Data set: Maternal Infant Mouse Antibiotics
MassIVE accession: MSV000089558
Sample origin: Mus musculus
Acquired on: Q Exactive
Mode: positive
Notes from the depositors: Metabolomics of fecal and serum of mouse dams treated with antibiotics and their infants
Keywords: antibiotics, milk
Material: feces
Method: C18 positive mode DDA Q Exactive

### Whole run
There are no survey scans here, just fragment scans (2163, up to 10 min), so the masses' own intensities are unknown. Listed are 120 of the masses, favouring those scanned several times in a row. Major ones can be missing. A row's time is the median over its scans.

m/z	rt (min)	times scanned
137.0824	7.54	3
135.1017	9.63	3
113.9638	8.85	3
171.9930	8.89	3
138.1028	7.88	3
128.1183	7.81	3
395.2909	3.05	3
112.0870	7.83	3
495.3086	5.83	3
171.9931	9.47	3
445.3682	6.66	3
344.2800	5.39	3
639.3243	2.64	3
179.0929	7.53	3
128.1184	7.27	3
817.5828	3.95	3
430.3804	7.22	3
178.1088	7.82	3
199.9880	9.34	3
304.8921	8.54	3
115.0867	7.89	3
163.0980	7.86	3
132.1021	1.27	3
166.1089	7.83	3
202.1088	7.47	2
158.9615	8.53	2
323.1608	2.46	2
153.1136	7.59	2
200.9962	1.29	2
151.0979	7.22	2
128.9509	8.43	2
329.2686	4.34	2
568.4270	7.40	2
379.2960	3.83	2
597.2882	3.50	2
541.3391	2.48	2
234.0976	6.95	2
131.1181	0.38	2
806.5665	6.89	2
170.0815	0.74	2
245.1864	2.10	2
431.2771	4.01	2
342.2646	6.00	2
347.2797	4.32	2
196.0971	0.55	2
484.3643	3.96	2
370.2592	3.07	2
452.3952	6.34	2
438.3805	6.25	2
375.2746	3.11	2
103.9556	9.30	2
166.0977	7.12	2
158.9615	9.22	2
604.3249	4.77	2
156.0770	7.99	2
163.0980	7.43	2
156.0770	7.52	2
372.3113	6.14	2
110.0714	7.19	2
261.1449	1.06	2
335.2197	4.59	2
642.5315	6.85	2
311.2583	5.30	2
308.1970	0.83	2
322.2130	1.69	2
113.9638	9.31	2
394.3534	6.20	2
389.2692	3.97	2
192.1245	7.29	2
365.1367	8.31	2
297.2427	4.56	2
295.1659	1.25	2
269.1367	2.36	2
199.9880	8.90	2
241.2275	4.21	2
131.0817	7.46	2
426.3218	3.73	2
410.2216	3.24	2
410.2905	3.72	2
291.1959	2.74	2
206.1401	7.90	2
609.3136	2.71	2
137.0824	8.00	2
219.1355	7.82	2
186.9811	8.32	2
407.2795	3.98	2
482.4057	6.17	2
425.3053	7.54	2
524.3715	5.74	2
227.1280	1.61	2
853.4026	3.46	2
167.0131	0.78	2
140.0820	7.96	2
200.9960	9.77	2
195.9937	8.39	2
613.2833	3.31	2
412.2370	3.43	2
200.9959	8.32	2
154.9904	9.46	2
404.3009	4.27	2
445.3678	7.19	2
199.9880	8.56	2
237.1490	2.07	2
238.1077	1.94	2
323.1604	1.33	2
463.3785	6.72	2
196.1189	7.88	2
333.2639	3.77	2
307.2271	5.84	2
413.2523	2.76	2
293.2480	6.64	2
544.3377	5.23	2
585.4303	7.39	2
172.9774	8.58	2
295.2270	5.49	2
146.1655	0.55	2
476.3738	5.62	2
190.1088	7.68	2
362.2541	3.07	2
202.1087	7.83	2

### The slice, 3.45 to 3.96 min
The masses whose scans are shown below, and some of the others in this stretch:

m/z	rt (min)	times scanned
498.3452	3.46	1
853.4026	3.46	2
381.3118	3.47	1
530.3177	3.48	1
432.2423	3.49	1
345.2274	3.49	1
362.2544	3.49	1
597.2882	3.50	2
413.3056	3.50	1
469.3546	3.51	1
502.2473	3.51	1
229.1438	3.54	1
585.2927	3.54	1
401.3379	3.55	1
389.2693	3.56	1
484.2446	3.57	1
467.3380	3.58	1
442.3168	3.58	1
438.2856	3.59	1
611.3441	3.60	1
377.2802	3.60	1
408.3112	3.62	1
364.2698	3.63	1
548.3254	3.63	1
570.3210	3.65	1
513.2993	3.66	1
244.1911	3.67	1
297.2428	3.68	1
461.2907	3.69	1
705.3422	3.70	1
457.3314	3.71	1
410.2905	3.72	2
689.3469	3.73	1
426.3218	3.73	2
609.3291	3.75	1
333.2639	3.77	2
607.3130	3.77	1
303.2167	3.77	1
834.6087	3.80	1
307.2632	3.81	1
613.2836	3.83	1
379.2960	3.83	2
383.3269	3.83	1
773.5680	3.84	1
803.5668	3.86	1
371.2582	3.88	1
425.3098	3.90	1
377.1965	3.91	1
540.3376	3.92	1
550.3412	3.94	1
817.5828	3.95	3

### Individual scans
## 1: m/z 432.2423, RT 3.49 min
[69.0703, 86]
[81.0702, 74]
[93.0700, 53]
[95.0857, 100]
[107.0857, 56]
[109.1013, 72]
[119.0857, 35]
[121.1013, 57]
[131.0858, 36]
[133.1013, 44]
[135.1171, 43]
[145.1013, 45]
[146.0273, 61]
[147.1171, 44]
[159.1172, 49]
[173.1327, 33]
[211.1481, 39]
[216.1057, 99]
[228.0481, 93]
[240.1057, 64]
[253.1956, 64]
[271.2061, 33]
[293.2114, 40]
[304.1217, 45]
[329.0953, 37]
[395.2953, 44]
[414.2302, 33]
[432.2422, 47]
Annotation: Ion formula probably C21H38NO6S+. A better scan would help confirm this. Estimated probability 0.72.
Peaks:
432.2422 precursor
414.2302 C21H36NO5S+ loss of H2O
304.1217 C13H22NO5S+
293.2114 C18H29O3+
271.2061 C19H27O+
253.1956 C19H25+
240.1057 C12H18NO2S+
228.0481 C13H10NOS+
216.1057 C10H18NO2S+
211.1481 C16H19+
173.1327 C13H17+
159.1172 C12H15+
147.1171 C11H15+
146.0273 C5H8NO2S+
145.1013 C11H13+
135.1171 C10H15+
133.1013 C10H13+
131.0858 C10H11+
119.0857 C9H11+
109.1013 C8H13+
107.0857 C8H11+
95.0857 C7H11+
93.0700 C7H9+
81.0702 C6H9+
69.0703 C5H9+

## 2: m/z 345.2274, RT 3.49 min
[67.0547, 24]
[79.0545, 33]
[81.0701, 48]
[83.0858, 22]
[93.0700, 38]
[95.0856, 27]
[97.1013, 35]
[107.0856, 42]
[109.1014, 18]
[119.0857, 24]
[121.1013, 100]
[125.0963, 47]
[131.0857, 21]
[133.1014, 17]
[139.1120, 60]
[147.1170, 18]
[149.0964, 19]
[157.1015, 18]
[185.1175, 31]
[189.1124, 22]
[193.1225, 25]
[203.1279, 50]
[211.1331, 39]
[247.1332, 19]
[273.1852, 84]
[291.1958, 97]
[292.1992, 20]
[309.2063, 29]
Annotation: Ion C18H33O6+, likely [M+H]+ of C18H32O6; structure open. Estimated probability 0.98.
Chance of each structure for C18H32O6 [M+H]+:
13% delta14-9-PhytoF, CCC(O)C=CC(O)C1CC(O)C(CCCCCCCC(=O)O)O1
8% FA 18:2+4O, CCC(O)C1CC(O)C(C=CC(O)CCCCCCCC(=O)O)O1
6% delta10-13-PhytoF, CCC1OC(C(O)C=CC(O)CCCCCCCC(=O)O)CC1O
4% delta14-10-PhytoF, CCC(O)C=CC1OC(C(O)CCCCCCCC(=O)O)CC1O
69% other
Peaks:
309.2063 C18H29O4+ loss of 2 H2O
291.1958 C18H27O3+ loss of 3 H2O
273.1852 C18H25O2+
247.1332 C15H19O3+
211.1331 C12H19O3+
203.1279 C10H19O4+
189.1124 C9H17O4+
185.1175 C10H17O3+
157.1015 C12H13+
149.0964 C10H13O+
147.1170 C11H15+
139.1120 C9H15O+
133.1014 C10H13+
131.0857 C10H11+
125.0963 C8H13O+
119.0857 C9H11+
109.1014 C8H13+
107.0856 C8H11+
97.1013 C7H13+
95.0856 C7H11+
93.0700 C7H9+
83.0858 C6H11+
81.0701 C6H9+
79.0545 C6H7+
67.0547 C5H7+

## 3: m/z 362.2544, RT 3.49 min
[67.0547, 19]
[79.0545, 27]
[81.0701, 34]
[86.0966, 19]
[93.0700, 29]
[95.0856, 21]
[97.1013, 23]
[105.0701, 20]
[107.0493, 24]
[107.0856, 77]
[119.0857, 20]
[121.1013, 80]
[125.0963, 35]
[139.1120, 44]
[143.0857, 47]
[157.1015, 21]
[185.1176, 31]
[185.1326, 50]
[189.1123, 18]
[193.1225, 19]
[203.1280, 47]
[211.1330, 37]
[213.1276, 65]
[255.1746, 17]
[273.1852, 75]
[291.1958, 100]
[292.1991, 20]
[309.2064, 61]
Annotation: Comes out with scan 2, and the two masses fit one molecule, C18H32O6, as [M+H]+ there and [M+NH4]+ here. That would make the ion C18H36NO6+.
Chance of each structure for C18H32O6 [M+NH4]+:
15% delta14-10-PhytoF, CCC(O)C=CC1OC(C(O)CCCCCCCC(=O)O)CC1O
7% delta14-9-PhytoF, CCC(O)C=CC(O)C1CC(O)C(CCCCCCCC(=O)O)O1
4% FA 18:2+4O, CCC(O)C1CC(O)C(C=CC(O)CCCCCCCC(=O)O)O1
3% 9-hydroxy-10-oxooctadecanedioic acid, O=C(O)CCCCCCCC(=O)C(O)CCCCCCCC(=O)O
71% other
Peaks:
309.2064 C18H29O4+ loss of 2 H2O + NH3
291.1958 C18H27O3+
273.1852 C18H25O2+
203.1280 C10H19O4+
193.1225 C12H17O2+
189.1123 C9H17O4+
185.1326 C14H17+
185.1176 C10H17O3+
157.1015 C12H13+
143.0857 C11H11+
139.1120 C9H15O+
125.0963 C8H13O+
119.0857 C9H11+
107.0856 C8H11+
107.0493 C7H7O+
105.0701 C8H9+
97.1013 C7H13+
95.0856 C7H11+
93.0700 C7H9+
81.0701 C6H9+
79.0545 C6H7+
67.0547 C5H7+

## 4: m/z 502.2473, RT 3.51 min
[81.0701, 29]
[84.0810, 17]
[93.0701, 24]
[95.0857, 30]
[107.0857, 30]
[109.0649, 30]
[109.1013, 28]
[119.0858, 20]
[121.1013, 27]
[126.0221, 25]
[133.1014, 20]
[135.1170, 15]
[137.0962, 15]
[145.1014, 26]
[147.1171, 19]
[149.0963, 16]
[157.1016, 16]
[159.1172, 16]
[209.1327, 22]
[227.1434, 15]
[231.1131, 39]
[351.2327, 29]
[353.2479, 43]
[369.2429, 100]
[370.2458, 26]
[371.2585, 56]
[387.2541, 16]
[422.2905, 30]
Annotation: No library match. No formula scored well. Neutral losses: SO3 to 422.2905. By mass alone: 159.1172 C12H15+, 157.1016 C12H13+, 149.0963 C10H13O+, 147.1171 C11H15+, 145.1014 C11H13+, 137.0962 C9H13O+, 135.1170 C10H15+, 133.1014 C10H13+, 119.0858 C9H11+, 109.1013 C8H13+, 109.0649 C7H9O+, 107.0857 C8H11+, 95.0857 C7H11+, 93.0701 C7H9+, 84.0810 C5H10N+, 81.0701 C6H9+. Commonly read as 84.0810 (lysine or pipecolate immonium), though other structures fit.

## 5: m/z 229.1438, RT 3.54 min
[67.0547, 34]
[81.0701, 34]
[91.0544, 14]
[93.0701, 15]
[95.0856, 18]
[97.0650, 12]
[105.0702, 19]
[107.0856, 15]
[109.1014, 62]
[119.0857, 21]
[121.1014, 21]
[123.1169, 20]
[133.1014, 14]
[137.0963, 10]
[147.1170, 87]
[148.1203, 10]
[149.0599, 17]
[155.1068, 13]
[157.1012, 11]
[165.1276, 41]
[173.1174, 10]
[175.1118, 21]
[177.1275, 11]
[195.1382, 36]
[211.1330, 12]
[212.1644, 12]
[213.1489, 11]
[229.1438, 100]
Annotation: Tentative: FA 12:2;O2 (C12H20O4, [M+H]+).
Peaks:
229.1438 precursor
175.1118 C12H15O+ loss of 3 H2O
165.1276 C11H17O+ loss of CH2O2 + H2O
157.1012 C12H13+
147.1170 C11H15+
133.1014 C10H13+
123.1169 C9H15+
119.0857 C9H11+
109.1014 C8H13+
107.0856 C8H11+
105.0702 C8H9+
97.0650 C6H9O+
95.0856 C7H11+
93.0701 C7H9+
91.0544 C7H7+
81.0701 C6H9+
67.0547 C5H7+

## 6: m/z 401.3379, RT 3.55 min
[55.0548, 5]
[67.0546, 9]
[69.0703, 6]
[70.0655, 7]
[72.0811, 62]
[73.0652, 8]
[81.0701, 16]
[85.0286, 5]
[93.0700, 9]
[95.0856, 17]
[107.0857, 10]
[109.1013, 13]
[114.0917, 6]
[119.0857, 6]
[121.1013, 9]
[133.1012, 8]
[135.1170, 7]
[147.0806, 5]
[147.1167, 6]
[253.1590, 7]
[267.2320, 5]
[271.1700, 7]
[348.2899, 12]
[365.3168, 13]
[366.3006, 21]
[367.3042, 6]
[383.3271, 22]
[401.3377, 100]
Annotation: Ion C22H45N2O4+, likely [M+H]+ of C22H44N2O4; structure open. Estimated probability 0.93.
Peaks:
401.3377 precursor
383.3271 C22H43N2O3+ loss of H2O
366.3006 C22H40NO3+ loss of H2O + NH3
365.3168 C22H41N2O2+ loss of 2 H2O
348.2899 C22H38NO2+ loss of 2 H2O + NH3
267.2320 C17H31O2+
147.1167 C11H15+
147.0806 C10H11O+
135.1170 C10H15+
133.1012 C10H13+
119.0857 C9H11+
114.0917 C6H12NO+
109.1013 C8H13+
107.0857 C8H11+
95.0856 C7H11+
93.0700 C7H9+
85.0286 C4H5O2+
81.0701 C6H9+
73.0652 C4H9O+
72.0811 C4H10N+
70.0655 C4H8N+
69.0703 C5H9+
67.0546 C5H7+
55.0548 C4H7+

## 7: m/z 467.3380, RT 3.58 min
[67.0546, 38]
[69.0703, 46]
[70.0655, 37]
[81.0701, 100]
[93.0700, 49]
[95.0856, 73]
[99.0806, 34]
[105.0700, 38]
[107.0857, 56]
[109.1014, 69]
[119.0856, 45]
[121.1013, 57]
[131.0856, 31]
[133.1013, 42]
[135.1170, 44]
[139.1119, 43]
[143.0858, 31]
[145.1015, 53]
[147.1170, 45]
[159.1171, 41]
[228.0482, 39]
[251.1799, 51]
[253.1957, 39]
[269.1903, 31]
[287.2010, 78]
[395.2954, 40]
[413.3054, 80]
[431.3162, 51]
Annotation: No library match. No formula scored well. Neutral losses: 2 H2O to 431.3162, 3 H2O to 413.3054. By mass alone: 159.1171 C12H15+, 147.1170 C11H15+, 145.1015 C11H13+, 143.0858 C11H11+, 139.1119 C9H15O+, 135.1170 C10H15+, 133.1013 C10H13+, 131.0856 C10H11+, 119.0856 C9H11+, 109.1014 C8H13+, 107.0857 C8H11+, 105.0700 C8H9+, 99.0806 C6H11O+, 95.0856 C7H11+, 93.0700 C7H9+, 81.0701 C6H9+, 70.0655 C4H8N+, 69.0703 C5H9+, 67.0546 C5H7+. Commonly read as 70.0655 (proline immonium), though other structures fit.

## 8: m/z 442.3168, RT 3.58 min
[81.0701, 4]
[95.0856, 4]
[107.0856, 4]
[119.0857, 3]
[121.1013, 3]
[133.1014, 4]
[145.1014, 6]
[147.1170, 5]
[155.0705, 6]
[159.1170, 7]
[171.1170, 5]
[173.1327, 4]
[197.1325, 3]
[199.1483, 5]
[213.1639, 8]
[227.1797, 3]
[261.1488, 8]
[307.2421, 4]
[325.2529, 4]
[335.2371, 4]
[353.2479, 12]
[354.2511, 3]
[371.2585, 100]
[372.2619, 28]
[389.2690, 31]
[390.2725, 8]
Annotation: [M+NH4]+ of C24H40O6; a weak lead is alpha-Phocaecholic acid, CC(CC(O)C(=O)O)C1CCC2C3C(O)CC4CC(O)CCC4(C)C3CC(O)C12C or something close to it. Estimated probability 0.51. Class: Steroids and steroid derivatives.
Chance of each structure for C24H40O6 [M+NH4]+:
30% alpha-Phocaecholic acid, CC(CC(O)C(=O)O)C1CCC2C3C(O)CC4CC(O)CCC4(C)C3CC(O)C12C
11% CC(CC(O)C(=O)O)C1CC(O)C2C3C(O)CC4CC(O)CCC4(C)C3CCC12C
8% 1b,3a,7b-Trihydroxy-5b-cholanoic acid, CC12CCC3C(C(O)CC4CC(O)CC(O)C43C)C1CCC2C(O)CCCC(=O)O
4% CC(CCC(=O)O)C1CCC2C3C(O)CC4CC(O)CCC4(CO)C3CC(O)C12C
3% CC(CCC(=O)O)C1(O)CCC2C3C(O)CC4CC(O)CCC4(C)C3CC(O)C21C
44% other
Peaks:
389.2690 C24H37O4+ loss of 2 H2O + NH3
371.2585 C24H35O3+
353.2479 C24H33O2+
213.1639 C16H21+
199.1483 C15H19+
171.1170 C13H15+
159.1170 C12H15+
155.0705 C8H11O3+
147.1170 C11H15+
145.1014 C11H13+
107.0856 C8H11+

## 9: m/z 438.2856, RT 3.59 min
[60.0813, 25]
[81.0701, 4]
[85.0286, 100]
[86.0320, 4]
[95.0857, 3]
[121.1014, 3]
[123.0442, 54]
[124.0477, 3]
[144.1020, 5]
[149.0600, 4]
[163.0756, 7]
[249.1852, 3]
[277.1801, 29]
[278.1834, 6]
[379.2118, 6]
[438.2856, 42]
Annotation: Fragments are those of a acylcarnitine. Mass fits CAR 17:4;O2, C24H39NO6, as [M+H]+.
Peaks:
438.2856 precursor
379.2118 C21H31O6+ loss of C3H9N
277.1801 C17H25O3+
163.0756 C10H11O2+
144.1020 C7H14NO2+
123.0442 C7H7O2+
85.0286 C4H5O2+
81.0701 C6H9+
60.0813 C3H10N+

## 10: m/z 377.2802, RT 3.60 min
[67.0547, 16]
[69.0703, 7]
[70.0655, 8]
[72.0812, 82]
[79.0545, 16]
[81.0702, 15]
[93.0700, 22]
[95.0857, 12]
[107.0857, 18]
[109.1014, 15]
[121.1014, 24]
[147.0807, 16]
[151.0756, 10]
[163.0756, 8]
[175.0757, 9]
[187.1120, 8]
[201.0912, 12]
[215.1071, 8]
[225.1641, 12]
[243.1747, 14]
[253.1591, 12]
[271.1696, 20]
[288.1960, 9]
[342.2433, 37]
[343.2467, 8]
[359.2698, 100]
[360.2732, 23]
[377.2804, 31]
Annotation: Ion formula C22H37N2O3+; adduct and structure open. Estimated probability 0.99.
Peaks:
377.2804 precursor
359.2698 C22H35N2O2+ loss of H2O
342.2433 C22H32NO2+ loss of H2O + NH3
288.1960 C18H26NO2+ loss of C4H11NO
243.1747 C17H23O+
201.0912 C13H13O2+
187.1120 C13H15O+
175.0757 C11H11O2+
163.0756 C10H11O2+
151.0756 C9H11O2+
147.0807 C10H11O+
109.1014 C8H13+
107.0857 C8H11+
95.0857 C7H11+
93.0700 C7H9+
81.0702 C6H9+
79.0545 C6H7+
72.0812 C4H10N+
70.0655 C4H8N+
69.0703 C5H9+
67.0547 C5H7+

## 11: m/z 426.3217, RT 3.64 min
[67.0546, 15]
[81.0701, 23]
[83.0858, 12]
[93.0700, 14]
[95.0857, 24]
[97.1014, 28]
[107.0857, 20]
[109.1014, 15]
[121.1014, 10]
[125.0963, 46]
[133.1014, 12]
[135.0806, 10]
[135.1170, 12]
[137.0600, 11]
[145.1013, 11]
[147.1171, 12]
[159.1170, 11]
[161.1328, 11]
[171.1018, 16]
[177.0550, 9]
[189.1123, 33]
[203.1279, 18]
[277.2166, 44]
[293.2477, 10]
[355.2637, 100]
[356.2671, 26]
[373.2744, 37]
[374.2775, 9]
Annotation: [M+NH4]+ of C24H40O5: cholic acid, CC(CCC(=O)O)C1CCC2C3C(O)CC4CC(O)CCC4(C)C3CC(O)C12C, or an isomer much like it. Estimated probability 0.93.
Chance of each structure for C24H40O5 [M+NH4]+:
20% cholic acid, CC(CCC(=O)O)C1CCC2C3C(O)CC4CC(O)CCC4(C)C3CC(O)C12C
9% CC(CCC(=O)O)C1CCC2C3C(CCC12C)C1(C)CCC(O)CC1CC3(O)O
6% CC(CCC(=O)O)C1CC(O)C2C3CCC4CC(O)CCC4(C)C3C(O)CC12C
6% 6a,12a-Dihydroxylithocholic acid, CC(CCC(=O)O)C1CCC2C3CC(O)C4CC(O)CCC4(C)C3CC(O)C12C
6% CC(CCC(=O)O)C1CCC2C3C(O)CC4(O)CCCCC4(C)C3CC(O)C12C
53% other
Peaks:
373.2744 C24H37O3+ loss of 2 H2O + NH3
355.2637 C24H35O2+
293.2477 C19H33O2+
277.2166 C18H29O2+
203.1279 C10H19O4+
189.1123 C9H17O4+
177.0550 C10H9O3+
171.1018 C9H15O3+
161.1328 C12H17+
159.1170 C12H15+
147.1171 C11H15+
145.1013 C11H13+
137.0600 C8H9O2+
135.1170 C10H15+
135.0806 C9H11O+
133.1014 C10H13+
125.0963 C8H13O+
109.1014 C8H13+
107.0857 C8H11+
97.1014 C7H13+
95.0857 C7H11+
93.0700 C7H9+
83.0858 C6H11+
81.0701 C6H9+
67.0546 C5H7+

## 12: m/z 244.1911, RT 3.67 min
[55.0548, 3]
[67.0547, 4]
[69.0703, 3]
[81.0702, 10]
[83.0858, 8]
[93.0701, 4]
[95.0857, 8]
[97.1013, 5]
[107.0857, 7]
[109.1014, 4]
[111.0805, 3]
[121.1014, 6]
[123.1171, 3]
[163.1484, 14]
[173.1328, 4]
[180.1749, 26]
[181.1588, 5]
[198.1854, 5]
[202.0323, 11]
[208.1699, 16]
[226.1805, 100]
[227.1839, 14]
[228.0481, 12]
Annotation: Ion C13H26NO3+, likely [M+H]+ of C13H25NO3; structure open. Estimated probability 0.97.
Chance of each structure for C13H25NO3 [M+H]+:
21% 13-amino-13-oxotridecanoic acid, NC(=O)CCCCCCCCCCCC(=O)O (in silico)
79% other
Peaks:
226.1805 C13H24NO2+ loss of H2O
208.1699 C13H22NO+ loss of 2 H2O
198.1854 C12H24NO+ loss of CH2O2
181.1588 C12H21O+ loss of CH5NO2
180.1749 C12H22N+ loss of CH2O2 + H2O
163.1484 C12H19+
107.0857 C8H11+
97.1013 C7H13+
95.0857 C7H11+
93.0701 C7H9+
83.0858 C6H11+
81.0702 C6H9+

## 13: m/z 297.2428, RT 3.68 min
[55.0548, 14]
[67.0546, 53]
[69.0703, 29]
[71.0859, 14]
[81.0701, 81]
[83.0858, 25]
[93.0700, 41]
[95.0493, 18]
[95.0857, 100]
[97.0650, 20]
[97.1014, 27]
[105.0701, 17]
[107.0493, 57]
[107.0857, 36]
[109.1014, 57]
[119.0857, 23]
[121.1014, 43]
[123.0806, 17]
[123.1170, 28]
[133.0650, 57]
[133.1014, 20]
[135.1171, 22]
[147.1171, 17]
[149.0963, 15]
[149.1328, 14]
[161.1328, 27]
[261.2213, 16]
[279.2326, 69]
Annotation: Ion formula C18H33O3+; adduct and structure open. Estimated probability 1.00.
Peaks:
279.2326 C18H31O2+ loss of H2O
261.2213 C18H29O+ loss of 2 H2O
161.1328 C12H17+
149.1328 C11H17+
149.0963 C10H13O+
147.1171 C11H15+
135.1171 C10H15+
133.1014 C10H13+
133.0650 C9H9O+
123.1170 C9H15+
123.0806 C8H11O+
119.0857 C9H11+
109.1014 C8H13+
107.0857 C8H11+
107.0493 C7H7O+
105.0701 C8H9+
97.1014 C7H13+
97.0650 C6H9O+
95.0857 C7H11+
95.0493 C6H7O+
93.0700 C7H9+
83.0858 C6H11+
81.0701 C6H9+
71.0859 C5H11+
69.0703 C5H9+
67.0546 C5H7+
55.0548 C4H7+

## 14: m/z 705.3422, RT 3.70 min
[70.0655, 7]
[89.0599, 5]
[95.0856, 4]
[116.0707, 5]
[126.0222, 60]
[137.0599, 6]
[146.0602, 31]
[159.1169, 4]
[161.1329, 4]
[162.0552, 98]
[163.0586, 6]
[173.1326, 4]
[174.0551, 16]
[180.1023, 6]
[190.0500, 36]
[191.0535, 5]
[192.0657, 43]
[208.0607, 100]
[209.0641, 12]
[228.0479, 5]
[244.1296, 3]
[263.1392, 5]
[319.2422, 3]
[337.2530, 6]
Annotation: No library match. No formula scored well. By mass alone: 137.0599 C8H9O2+, 116.0707 C5H10NO2+, 70.0655 C4H8N+.

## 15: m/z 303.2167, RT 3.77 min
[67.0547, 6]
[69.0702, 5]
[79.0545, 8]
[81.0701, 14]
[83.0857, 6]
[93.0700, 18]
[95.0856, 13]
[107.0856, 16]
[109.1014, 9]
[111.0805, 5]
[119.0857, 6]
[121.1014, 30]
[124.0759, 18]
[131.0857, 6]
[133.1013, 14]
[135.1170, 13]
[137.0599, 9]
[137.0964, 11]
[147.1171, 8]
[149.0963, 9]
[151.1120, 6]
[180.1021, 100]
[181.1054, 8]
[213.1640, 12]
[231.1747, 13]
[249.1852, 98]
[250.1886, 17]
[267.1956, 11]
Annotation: Ion C16H31O5+, likely [M+H]+ of C16H30O5; structure open. Estimated probability 0.97.
Peaks:
267.1956 C16H27O3+ loss of 2 H2O
249.1852 C16H25O2+ loss of 3 H2O
231.1747 C16H23O+
213.1640 C16H21+
151.1120 C10H15O+
149.0963 C10H13O+
147.1171 C11H15+
137.0964 C9H13O+
137.0599 C8H9O2+
135.1170 C10H15+
133.1013 C10H13+
131.0857 C10H11+
119.0857 C9H11+
111.0805 C7H11O+
109.1014 C8H13+
107.0856 C8H11+
95.0856 C7H11+
93.0700 C7H9+
83.0857 C6H11+
81.0701 C6H9+
79.0545 C6H7+
69.0702 C5H9+
67.0547 C5H7+

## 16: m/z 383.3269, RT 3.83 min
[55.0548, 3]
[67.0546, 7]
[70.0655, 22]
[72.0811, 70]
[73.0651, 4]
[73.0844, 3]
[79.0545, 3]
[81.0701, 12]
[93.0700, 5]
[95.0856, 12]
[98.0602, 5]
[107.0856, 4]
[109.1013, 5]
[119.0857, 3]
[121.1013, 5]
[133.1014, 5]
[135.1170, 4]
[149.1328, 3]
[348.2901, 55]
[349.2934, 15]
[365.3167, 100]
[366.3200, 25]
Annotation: Ion C22H43N2O3+, likely [M+H]+ of C22H42N2O3; structure open. Estimated probability 0.97.
Peaks:
365.3167 C22H41N2O2+ loss of H2O
348.2901 C22H38NO2+ loss of H2O + NH3
135.1170 C10H15+
133.1014 C10H13+
109.1013 C8H13+
98.0602 C5H8NO+
95.0856 C7H11+
93.0700 C7H9+
81.0701 C6H9+
72.0811 C4H10N+
70.0655 C4H8N+
67.0546 C5H7+

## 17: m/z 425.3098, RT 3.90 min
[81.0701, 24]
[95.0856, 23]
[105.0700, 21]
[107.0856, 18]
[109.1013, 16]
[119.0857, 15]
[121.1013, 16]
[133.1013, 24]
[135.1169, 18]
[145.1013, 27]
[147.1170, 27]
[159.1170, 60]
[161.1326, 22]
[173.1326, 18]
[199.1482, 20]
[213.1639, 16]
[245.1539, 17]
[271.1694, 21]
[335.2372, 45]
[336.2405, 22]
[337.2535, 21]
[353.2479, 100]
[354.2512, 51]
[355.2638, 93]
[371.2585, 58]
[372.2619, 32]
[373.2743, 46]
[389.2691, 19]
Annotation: Ion C24H42NO5+, likely [M+NH4]+ of C24H38O5; structure open. The selected precursor is its M+1 isotope peak. Estimated probability 0.92.

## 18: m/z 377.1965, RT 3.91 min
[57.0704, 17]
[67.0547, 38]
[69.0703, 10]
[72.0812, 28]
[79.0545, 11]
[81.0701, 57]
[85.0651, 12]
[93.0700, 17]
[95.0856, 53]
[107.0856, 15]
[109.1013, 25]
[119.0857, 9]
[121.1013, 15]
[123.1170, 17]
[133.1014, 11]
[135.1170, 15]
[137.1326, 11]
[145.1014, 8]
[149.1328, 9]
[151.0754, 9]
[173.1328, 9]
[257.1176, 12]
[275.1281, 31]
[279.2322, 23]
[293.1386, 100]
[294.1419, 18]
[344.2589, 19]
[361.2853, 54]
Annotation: Ion C21H29O6+, likely [M+H]+ of C21H28O6; structure open. Estimated probability 0.85.
Peaks:
293.1386 C16H21O5+ loss of C5H8O
275.1281 C16H19O4+
257.1176 C16H17O3+
173.1328 C13H17+
151.0754 C9H11O2+
149.1328 C11H17+
145.1014 C11H13+
137.1326 C10H17+
135.1170 C10H15+
133.1014 C10H13+
123.1170 C9H15+
119.0857 C9H11+
109.1013 C8H13+
107.0856 C8H11+
95.0856 C7H11+
93.0700 C7H9+
85.0651 C5H9O+
81.0701 C6H9+
79.0545 C6H7+
69.0703 C5H9+
67.0547 C5H7+
57.0704 C4H9+

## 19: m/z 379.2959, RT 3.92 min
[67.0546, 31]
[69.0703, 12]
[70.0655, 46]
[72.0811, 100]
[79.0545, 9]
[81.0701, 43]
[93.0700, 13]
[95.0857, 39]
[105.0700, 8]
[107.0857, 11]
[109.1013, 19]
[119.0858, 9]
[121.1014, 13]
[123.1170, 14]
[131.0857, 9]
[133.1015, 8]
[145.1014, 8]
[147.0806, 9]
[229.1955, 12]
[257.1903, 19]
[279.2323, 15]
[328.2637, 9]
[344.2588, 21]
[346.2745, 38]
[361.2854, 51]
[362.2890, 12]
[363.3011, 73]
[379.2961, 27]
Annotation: Ion formula probably C22H39N2O3+. Estimated probability 0.89.
Peaks:
379.2961 precursor
361.2854 C22H37N2O2+ loss of H2O
344.2588 C22H34NO2+ loss of H2O + NH3
279.2323 C18H31O2+
229.1955 C17H25+
147.0806 C10H11O+
145.1014 C11H13+
133.1015 C10H13+
131.0857 C10H11+
123.1170 C9H15+
119.0858 C9H11+
109.1013 C8H13+
107.0857 C8H11+
105.0700 C8H9+
95.0857 C7H11+
93.0700 C7H9+
81.0701 C6H9+
79.0545 C6H7+
72.0811 C4H10N+
70.0655 C4H8N+
69.0703 C5H9+
67.0546 C5H7+

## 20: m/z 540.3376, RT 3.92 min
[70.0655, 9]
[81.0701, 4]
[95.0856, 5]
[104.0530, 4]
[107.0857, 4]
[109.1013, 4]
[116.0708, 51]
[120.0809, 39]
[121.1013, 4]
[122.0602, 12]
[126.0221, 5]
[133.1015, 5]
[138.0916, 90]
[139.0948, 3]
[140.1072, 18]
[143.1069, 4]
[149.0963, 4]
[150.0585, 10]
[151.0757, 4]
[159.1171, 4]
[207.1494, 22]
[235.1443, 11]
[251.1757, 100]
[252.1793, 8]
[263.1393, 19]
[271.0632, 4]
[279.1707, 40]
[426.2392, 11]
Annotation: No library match. No formula scored well. By mass alone: 140.1072 C8H14NO+, 138.0916 C8H12NO+, 122.0602 C7H8NO+, 120.0809 C8H10N+, 116.0708 C5H10NO2+, 70.0655 C4H8N+. Commonly read as 120.0809 (phenylalanine immonium), though other structures fit.

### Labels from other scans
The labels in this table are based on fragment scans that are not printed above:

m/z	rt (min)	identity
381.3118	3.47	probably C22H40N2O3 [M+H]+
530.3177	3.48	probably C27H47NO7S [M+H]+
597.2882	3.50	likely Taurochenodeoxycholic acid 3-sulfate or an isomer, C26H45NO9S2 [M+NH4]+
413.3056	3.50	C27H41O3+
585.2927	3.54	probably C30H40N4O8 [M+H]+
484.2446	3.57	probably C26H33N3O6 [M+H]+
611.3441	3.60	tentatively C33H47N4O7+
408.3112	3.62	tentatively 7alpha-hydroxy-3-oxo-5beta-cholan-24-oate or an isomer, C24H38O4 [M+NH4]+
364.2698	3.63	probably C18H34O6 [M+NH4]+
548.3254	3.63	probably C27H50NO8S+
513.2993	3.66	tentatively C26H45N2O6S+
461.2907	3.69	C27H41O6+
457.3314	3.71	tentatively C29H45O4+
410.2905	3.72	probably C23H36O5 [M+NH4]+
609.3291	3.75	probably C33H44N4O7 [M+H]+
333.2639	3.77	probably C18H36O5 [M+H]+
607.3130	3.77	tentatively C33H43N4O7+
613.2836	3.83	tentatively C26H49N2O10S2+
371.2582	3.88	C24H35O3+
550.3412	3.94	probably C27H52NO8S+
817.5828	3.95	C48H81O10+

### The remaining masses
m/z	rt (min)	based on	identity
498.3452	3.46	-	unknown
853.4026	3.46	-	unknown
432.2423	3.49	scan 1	tentatively C21H38NO6S+
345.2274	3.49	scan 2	probably C18H32O6 [M+H]+
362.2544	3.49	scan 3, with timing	probably [M+NH4]+ of the molecule that gives 345.2274 (C18H32O6)
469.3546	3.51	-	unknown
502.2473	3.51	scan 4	unknown
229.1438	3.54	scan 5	tentatively FA 12:2;O2 or an isomer, C12H20O4 [M+H]+
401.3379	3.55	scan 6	probably C22H44N2O4 [M+H]+
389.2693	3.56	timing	probably [M+H-2H2O]+ of the molecule that gives 442.3168 (tentatively alpha-Phocaecholic acid or an isomer)
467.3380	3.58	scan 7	unknown
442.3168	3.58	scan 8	tentatively alpha-Phocaecholic acid or an isomer, C24H40O6 [M+NH4]+
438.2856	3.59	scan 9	CAR 17:4;O2, C24H39NO6 [M+H]+
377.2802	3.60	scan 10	C22H37N2O3+
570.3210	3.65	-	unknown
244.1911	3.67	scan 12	probably C13H25NO3 [M+H]+
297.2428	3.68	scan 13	C18H33O3+
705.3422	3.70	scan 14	unknown
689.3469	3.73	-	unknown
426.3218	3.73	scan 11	cholic acid or an isomer, C24H40O5 [M+NH4]+
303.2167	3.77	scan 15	probably C16H30O5 [M+H]+
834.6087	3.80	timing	probably [2M+NH4]+ of the molecule that gives 426.3218 (cholic acid or an isomer)
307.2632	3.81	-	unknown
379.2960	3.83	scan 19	tentatively C22H39N2O3+
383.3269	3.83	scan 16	probably C22H42N2O3 [M+H]+
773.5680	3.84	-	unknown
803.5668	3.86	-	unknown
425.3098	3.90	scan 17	perhaps an isotope peak of C24H42NO5+
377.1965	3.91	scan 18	probably C21H28O6 [M+H]+
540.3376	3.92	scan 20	unknown

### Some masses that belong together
- At 3.49 min, 2 masses probably come from one molecule, C18H32O6: 345.2274 [M+H]+ and 362.2544 [M+NH4]+.
- At 3.58 min, 2 masses probably come from one molecule, tentatively alpha-Phocaecholic acid or an isomer (C24H40O6): 442.3168 [M+NH4]+ and 389.2693 [M+H-2H2O]+.
- At 3.73 min, 2 masses probably come from one molecule, cholic acid or an isomer (C24H40O5): 426.3218 [M+NH4]+ and 834.6087 [2M+NH4]+.